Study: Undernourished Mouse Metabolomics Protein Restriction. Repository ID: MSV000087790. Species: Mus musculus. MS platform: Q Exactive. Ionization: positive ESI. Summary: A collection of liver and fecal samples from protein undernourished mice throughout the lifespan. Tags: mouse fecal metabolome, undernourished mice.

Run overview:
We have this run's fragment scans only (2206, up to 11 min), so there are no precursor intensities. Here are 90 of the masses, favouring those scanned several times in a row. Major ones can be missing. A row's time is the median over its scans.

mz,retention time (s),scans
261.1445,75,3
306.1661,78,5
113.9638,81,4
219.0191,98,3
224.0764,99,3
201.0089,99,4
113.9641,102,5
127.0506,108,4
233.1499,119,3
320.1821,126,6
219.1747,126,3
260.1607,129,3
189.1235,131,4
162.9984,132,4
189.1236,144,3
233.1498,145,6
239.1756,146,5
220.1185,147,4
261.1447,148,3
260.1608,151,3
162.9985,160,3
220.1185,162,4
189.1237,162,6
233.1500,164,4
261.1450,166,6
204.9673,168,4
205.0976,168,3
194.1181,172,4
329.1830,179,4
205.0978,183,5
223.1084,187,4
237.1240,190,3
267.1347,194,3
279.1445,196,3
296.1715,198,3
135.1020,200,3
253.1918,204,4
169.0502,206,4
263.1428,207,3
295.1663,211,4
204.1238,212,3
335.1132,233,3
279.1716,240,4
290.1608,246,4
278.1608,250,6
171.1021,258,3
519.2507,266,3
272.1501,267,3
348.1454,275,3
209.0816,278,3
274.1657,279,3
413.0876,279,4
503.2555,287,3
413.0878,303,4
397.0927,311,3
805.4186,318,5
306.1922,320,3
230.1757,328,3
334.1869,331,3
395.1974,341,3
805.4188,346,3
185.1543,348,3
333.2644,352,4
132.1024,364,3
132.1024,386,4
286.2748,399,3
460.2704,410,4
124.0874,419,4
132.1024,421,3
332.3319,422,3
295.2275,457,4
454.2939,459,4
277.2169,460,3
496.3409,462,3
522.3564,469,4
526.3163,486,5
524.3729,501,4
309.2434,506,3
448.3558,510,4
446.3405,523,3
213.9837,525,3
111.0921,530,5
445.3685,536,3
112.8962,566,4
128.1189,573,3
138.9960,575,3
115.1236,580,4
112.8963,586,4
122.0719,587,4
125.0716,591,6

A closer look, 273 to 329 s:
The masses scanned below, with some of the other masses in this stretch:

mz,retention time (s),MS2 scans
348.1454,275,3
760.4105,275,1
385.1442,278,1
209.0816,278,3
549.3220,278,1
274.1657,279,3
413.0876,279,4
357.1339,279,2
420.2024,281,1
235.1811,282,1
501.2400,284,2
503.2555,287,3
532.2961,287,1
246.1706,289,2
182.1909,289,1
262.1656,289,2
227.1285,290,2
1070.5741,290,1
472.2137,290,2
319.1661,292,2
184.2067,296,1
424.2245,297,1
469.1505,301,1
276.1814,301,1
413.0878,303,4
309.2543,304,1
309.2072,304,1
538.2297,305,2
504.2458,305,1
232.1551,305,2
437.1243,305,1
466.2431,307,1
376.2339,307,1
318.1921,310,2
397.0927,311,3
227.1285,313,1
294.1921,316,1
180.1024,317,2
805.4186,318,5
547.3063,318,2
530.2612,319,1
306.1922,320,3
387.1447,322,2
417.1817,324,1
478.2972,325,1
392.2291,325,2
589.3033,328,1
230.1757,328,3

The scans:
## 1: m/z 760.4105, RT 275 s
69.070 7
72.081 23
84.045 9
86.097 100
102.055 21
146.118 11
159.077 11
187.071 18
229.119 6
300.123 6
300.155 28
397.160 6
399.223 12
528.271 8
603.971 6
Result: Low-mass fragments fit 159.077 C6H11N2O3+, 146.118 C7H16NO2+, 102.055 C4H8NO2+, 86.097 C5H12N+, 84.045 C4H6NO+, 72.081 C4H10N+, 69.070 C5H9+. Commonly read as 86.097 (leucine or isoleucine immonium), though other structures fit. No formula scored well. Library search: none.

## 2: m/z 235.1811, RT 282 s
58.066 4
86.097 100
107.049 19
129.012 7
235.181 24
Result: C14H23N2O+; most likely C14H22N2O as [M+H]+. No structure assigned. A better scan would help confirm this. (p = 0.93).
Peak assignments:
- 235.181 = C14H23N2O+ (precursor)
- 107.049 = C7H7O+
- 86.097 = C5H12N+

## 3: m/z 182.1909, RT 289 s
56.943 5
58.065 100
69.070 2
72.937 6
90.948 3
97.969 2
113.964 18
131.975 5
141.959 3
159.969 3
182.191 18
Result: C12H24N+; most likely C12H23N as [M+H]+. No structure assigned. (p = 0.75).
Peak assignments:
- 182.191 = C12H24N+ (precursor)
- 58.065 = C3H8N+

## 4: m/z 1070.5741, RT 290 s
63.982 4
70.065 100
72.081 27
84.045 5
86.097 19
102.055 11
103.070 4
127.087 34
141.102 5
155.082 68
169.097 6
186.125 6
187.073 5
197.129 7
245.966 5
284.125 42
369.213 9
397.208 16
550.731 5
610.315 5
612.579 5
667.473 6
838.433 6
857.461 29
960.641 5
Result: Low-mass fragments fit 155.082 C7H11N2O2+, 127.087 C6H11N2O+, 102.055 C4H8NO2+, 86.097 C5H12N+, 84.045 C4H6NO+, 72.081 C4H10N+, 70.065 C4H8N+. Commonly read as 86.097 (leucine or isoleucine immonium), 70.065 (proline immonium), though other structures fit. No formula scored well. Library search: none.

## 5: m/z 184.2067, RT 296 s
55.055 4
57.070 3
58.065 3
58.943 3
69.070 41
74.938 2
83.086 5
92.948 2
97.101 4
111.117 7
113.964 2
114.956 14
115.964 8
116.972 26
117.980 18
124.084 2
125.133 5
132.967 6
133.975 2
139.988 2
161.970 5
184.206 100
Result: Tentative composition C12H26N+.

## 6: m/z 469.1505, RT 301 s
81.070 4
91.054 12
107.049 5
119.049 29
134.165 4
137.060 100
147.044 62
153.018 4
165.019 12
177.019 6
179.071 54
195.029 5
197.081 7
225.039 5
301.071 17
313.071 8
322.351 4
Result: C25H25O9+; most likely C25H24O9 as [M+H]+. No structure assigned. (p = 0.83).
Peak assignments:
- 313.071 = C17H13O6+
- 301.071 = C16H13O6+
- 225.039 = C10H9O6+
- 197.081 = C10H13O4+
- 195.029 = C9H7O5+
- 179.071 = C10H11O3+
- 177.019 = C9H5O4+
- 165.019 = C8H5O4+
- 147.044 = C9H7O2+
- 137.060 = C8H9O2+
- 119.049 = C8H7O+
- 107.049 = C7H7O+
- 91.054 = C7H7+
- 81.070 = C6H9+

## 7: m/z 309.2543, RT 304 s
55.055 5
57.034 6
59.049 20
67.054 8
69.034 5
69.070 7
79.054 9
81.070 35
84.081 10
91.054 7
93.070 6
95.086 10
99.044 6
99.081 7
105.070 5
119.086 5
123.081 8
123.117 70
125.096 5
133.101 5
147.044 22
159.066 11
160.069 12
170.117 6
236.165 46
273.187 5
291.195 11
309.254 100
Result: Tentative composition C18H33N2O2+. (p = 0.65).
Peak assignments:
- 309.254 = C18H33N2O2+ (precursor)
- 236.165 = C14H22NO2+
- 170.117 = C9H16NO2+
- 147.044 = C9H7O2+
- 133.101 = C10H13+
- 125.096 = C8H13O+
- 123.117 = C9H15+
- 123.081 = C8H11O+
- 119.086 = C9H11+
- 105.070 = C8H9+
- 99.081 = C6H11O+
- 99.044 = C5H7O2+
- 95.086 = C7H11+
- 93.070 = C7H9+
- 91.054 = C7H7+
- 84.081 = C5H10N+
- 81.070 = C6H9+
- 79.054 = C6H7+
- 69.070 = C5H9+
- 69.034 = C4H5O+
- 67.054 = C5H7+
- 59.049 = C3H7O+
- 57.034 = C3H5O+
- 55.055 = C4H7+

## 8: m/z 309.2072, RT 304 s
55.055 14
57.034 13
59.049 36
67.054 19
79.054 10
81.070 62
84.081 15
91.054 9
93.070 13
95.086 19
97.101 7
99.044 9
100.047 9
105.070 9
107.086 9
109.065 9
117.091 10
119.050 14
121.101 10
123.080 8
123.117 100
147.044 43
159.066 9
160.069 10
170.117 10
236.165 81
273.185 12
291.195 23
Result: Neutral losses: 2 H2O to 273.185. Low-mass fragments fit 123.117 C9H15+, 121.101 C9H13+, 117.091 C6H13O2+, 109.065 C7H9O+, 107.086 C8H11+, 105.070 C8H9+, 99.044 C5H7O2+, 97.101 C7H13+, 95.086 C7H11+, 93.070 C7H9+, 91.054 C7H7+, 84.081 C5H10N+, 81.070 C6H9+, 79.054 C6H7+, 67.054 C5H7+, 59.049 C3H7O+, 57.034 C3H5O+, 55.055 C4H7+. Commonly read as 84.081 (lysine or pipecolate immonium), though other structures fit. No formula scored well. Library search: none.

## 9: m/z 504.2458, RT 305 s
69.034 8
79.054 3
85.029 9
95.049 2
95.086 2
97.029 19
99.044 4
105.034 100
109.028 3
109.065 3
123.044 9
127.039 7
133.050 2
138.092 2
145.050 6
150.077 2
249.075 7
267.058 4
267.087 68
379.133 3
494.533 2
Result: Tentative formulas, best first: C23H38NO11+ 0.86. If right, neutral C23H34O11, [M+NH4]+. Assuming C23H38NO11+: assigned product ions: 267.087 C13H15O6+, 249.075 C13H13O5+, 145.050 C6H9O4+, 127.039 C6H7O3+, 123.044 C7H7O2+, 105.034 C7H5O+, 99.044 C5H7O2+, 97.029 C5H5O2+, 85.029 C4H5O2+, 69.034 C4H5O+. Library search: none.

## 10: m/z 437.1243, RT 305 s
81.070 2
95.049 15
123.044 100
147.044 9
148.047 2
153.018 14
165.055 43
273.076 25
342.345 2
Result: Tentative composition C24H21O8+. (p = 0.55).
Peak assignments:
- 273.076 = C15H13O5+
- 165.055 = C9H9O3+
- 153.018 = C7H5O4+
- 147.044 = C9H7O2+
- 123.044 = C7H7O2+
- 95.049 = C6H7O+

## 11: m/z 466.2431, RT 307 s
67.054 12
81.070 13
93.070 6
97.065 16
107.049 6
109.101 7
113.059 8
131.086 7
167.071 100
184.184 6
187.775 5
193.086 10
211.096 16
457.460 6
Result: Tentative composition C22H37NNaO8+. This ion alone may not settle the call. (p = 0.55).
Peak assignments:
- 211.096 = C11H15O4+
- 193.086 = C11H13O3+
- 167.071 = C9H11O3+
- 131.086 = C10H11+
- 113.059 = C6H9O2+
- 109.101 = C8H13+
- 107.049 = C7H7O+
- 97.065 = C6H9O+
- 93.070 = C7H9+
- 81.070 = C6H9+
- 67.054 = C5H7+

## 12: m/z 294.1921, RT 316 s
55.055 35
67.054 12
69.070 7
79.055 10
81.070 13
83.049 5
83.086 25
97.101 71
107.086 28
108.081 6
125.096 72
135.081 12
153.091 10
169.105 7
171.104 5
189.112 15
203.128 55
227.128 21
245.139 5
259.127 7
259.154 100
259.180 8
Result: C13H28NO6+; most likely C13H24O6 as [M+NH4]+. No structure assigned. (p = 1.00).
Peak assignments:
- 259.154 = C13H23O5+
- 245.139 = C12H21O5+
- 227.128 = C12H19O4+
- 203.128 = C10H19O4+
- 189.112 = C9H17O4+
- 153.091 = C9H13O2+
- 135.081 = C9H11O+
- 125.096 = C8H13O+
- 107.086 = C8H11+
- 97.101 = C7H13+
- 83.086 = C6H11+
- 83.049 = C5H7O+
- 81.070 = C6H9+
- 79.055 = C6H7+
- 69.070 = C5H9+
- 67.054 = C5H7+
- 55.055 = C4H7+
Candidates for C13H24O6 [M+NH4]+, with the chance of each:
- 9% 9-O-(2,3-dihydroxypropyl) 1-O-methyl nonanedioate, COC(=O)CCCCCCCC(=O)OCC(O)CO (in silico)
- 3% COC(=O)CCCCCCCC(=O)OC(CO)CO (in silico)
- 88% none of these

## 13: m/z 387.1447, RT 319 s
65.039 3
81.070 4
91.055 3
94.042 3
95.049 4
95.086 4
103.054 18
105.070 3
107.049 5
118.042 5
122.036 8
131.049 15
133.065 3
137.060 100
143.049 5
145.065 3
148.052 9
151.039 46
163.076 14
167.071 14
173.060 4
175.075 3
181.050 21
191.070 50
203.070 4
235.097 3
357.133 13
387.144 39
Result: The ion is C21H23O7+. (p = 1.00).
Peak assignments:
- 387.144 = C21H23O7+ (precursor)
- 357.133 = C20H21O6+
- 191.070 = C11H11O3+
- 181.050 = C9H9O4+
- 173.060 = C11H9O2+
- 167.071 = C9H11O3+
- 163.076 = C10H11O2+
- 151.039 = C8H7O3+
- 143.049 = C10H7O+
- 137.060 = C8H9O2+
- 131.049 = C9H7O+
- 107.049 = C7H7O+
- 103.054 = C8H7+

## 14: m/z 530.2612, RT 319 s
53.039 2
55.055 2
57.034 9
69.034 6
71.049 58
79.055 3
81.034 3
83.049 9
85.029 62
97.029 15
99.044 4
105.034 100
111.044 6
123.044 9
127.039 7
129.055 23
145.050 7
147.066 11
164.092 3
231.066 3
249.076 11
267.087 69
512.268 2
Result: C25H40NO11+; most likely C25H36O11 as [M+NH4]+. No structure assigned. (p = 0.99).
Peak assignments:
- 267.087 = C13H15O6+
- 249.076 = C13H13O5+
- 147.066 = C6H11O4+
- 145.050 = C6H9O4+
- 129.055 = C6H9O3+
- 127.039 = C6H7O3+
- 123.044 = C7H7O2+
- 111.044 = C6H7O2+
- 105.034 = C7H5O+
- 97.029 = C5H5O2+
- 85.029 = C4H5O2+
- 83.049 = C5H7O+
- 71.049 = C4H7O+
- 69.034 = C4H5O+
- 57.034 = C3H5O+

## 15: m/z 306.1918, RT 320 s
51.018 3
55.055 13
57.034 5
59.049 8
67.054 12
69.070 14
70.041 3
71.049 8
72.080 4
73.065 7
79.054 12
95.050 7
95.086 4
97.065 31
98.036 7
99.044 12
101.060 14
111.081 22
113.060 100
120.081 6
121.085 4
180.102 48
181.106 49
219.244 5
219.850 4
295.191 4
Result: Tentative composition C14H28NO6+. (p = 0.59).
Peak assignments:
- 113.060 = C6H9O2+
- 111.081 = C7H11O+
- 101.060 = C5H9O2+
- 99.044 = C5H7O2+
- 97.065 = C6H9O+
- 95.086 = C7H11+
- 95.050 = C6H7O+
- 79.054 = C6H7+
- 73.065 = C4H9O+
- 71.049 = C4H7O+
- 69.070 = C5H9+
- 67.054 = C5H7+
- 59.049 = C3H7O+
- 57.034 = C3H5O+
- 55.055 = C4H7+

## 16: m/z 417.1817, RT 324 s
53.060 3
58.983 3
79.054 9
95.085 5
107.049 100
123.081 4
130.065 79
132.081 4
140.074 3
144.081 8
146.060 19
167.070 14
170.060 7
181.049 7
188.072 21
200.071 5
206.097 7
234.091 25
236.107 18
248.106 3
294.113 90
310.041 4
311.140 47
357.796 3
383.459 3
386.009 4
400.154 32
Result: C25H25N2O4+; most likely C25H24N2O4 as [M+H]+. No structure assigned. (p = 0.97).
Peak assignments:
- 400.154 = C25H22NO4+
- 311.140 = C18H19N2O3+
- 294.113 = C18H16NO3+
- 236.107 = C16H14NO+
- 234.091 = C16H12NO+
- 206.097 = C15H12N+
- 200.071 = C12H10NO2+
- 188.072 = C11H10NO2+
- 181.049 = C9H9O4+
- 170.060 = C11H8NO+
- 167.070 = C9H11O3+
- 146.060 = C9H8NO+
- 144.081 = C10H10N+
- 130.065 = C9H8N+
- 107.049 = C7H7O+
- 95.085 = C7H11+
- 79.054 = C6H7+

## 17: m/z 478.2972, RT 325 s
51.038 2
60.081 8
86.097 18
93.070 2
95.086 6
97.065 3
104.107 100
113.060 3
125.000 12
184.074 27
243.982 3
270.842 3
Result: C23H45NO7P+; most likely C23H44NO7P as [M+H]+. No structure assigned. (p = 0.86). Likely class: Glycerophospholipids.
Peak assignments:
- 184.074 = C5H15NO4P+
- 125.000 = C2H6O4P+
- 104.107 = C5H14NO+
- 95.086 = C7H11+
- 86.097 = C5H12N+
- 60.081 = C3H10N+

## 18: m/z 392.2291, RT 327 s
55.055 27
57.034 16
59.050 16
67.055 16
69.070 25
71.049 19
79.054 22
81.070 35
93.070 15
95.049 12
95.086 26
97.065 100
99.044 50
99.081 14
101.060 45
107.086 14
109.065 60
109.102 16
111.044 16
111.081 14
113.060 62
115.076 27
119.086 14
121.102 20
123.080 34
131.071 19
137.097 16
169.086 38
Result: C18H34NO8+; most likely C18H30O8 as [M+NH4]+. No structure assigned. (p = 0.95).
Peak assignments:
- 169.086 = C9H13O3+
- 137.097 = C9H13O+
- 131.071 = C6H11O3+
- 123.080 = C8H11O+
- 121.102 = C9H13+
- 119.086 = C9H11+
- 115.076 = C6H11O2+
- 113.060 = C6H9O2+
- 111.081 = C7H11O+
- 111.044 = C6H7O2+
- 109.102 = C8H13+
- 109.065 = C7H9O+
- 107.086 = C8H11+
- 101.060 = C5H9O2+
- 99.081 = C6H11O+
- 99.044 = C5H7O2+
- 97.065 = C6H9O+
- 95.086 = C7H11+
- 95.049 = C6H7O+
- 93.070 = C7H9+
- 81.070 = C6H9+
- 79.054 = C6H7+
- 71.049 = C4H7O+
- 69.070 = C5H9+
- 67.055 = C5H7+
- 59.050 = C3H7O+
- 57.034 = C3H5O+
- 55.055 = C4H7+
Candidates for C18H30O8 [M+NH4]+, with the chance of each:
- 7% CC(OCC1CO1)C(OCC1CO1)C(OCC1CO1)C(C)OCC1CO1
- 4% C(OCC(COCC1CO1)C(COCC1CO1)COCC1CO1)C1CO1
- 89% none of these

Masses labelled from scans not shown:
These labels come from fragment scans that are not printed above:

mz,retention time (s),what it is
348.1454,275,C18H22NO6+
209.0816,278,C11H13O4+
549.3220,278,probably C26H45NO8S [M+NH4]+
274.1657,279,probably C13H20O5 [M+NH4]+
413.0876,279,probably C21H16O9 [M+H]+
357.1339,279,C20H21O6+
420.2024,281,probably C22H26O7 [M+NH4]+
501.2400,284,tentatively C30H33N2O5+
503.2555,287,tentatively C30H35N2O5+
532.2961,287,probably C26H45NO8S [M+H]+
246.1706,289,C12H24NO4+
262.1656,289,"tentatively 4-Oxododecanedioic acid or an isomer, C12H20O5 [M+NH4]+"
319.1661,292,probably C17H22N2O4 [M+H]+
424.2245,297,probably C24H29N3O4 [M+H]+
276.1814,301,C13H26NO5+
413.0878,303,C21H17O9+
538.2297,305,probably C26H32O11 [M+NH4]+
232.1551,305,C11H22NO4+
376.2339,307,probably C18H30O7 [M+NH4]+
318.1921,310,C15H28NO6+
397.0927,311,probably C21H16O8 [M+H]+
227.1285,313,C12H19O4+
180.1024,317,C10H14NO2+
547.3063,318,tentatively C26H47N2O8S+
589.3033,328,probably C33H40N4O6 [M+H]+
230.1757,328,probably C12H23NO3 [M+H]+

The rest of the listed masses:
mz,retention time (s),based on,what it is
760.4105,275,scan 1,unlabelled
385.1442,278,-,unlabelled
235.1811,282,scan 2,probably C14H22N2O [M+H]+
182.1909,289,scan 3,probably C12H23N [M+H]+
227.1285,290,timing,probably [M+H-H2O]+ of the molecule that gives 262.1656 (tentatively 4-Oxododecanedioic acid or an isomer)
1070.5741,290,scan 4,unlabelled
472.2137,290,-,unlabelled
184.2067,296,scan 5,tentatively C12H26N+
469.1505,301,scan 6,probably C25H24O9 [M+H]+
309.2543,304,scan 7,tentatively C18H33N2O2+
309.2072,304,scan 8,unlabelled
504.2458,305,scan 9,unlabelled
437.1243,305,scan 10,tentatively C24H21O8+
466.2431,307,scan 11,tentatively C22H37NNaO8+
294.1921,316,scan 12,probably C13H24O6 [M+NH4]+
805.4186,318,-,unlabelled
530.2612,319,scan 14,probably C25H36O11 [M+NH4]+
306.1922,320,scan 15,tentatively C14H28NO6+
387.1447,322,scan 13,C21H23O7+
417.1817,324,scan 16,probably C25H24N2O4 [M+H]+
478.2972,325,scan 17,probably C23H44NO7P [M+H]+
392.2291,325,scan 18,probably C18H30O8 [M+NH4]+

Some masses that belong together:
- At 289 s, 2 masses probably come from one molecule, tentatively 4-Oxododecanedioic acid or an isomer (C12H20O5): 262.1656 [M+NH4]+ and 227.1285 [M+H-H2O]+.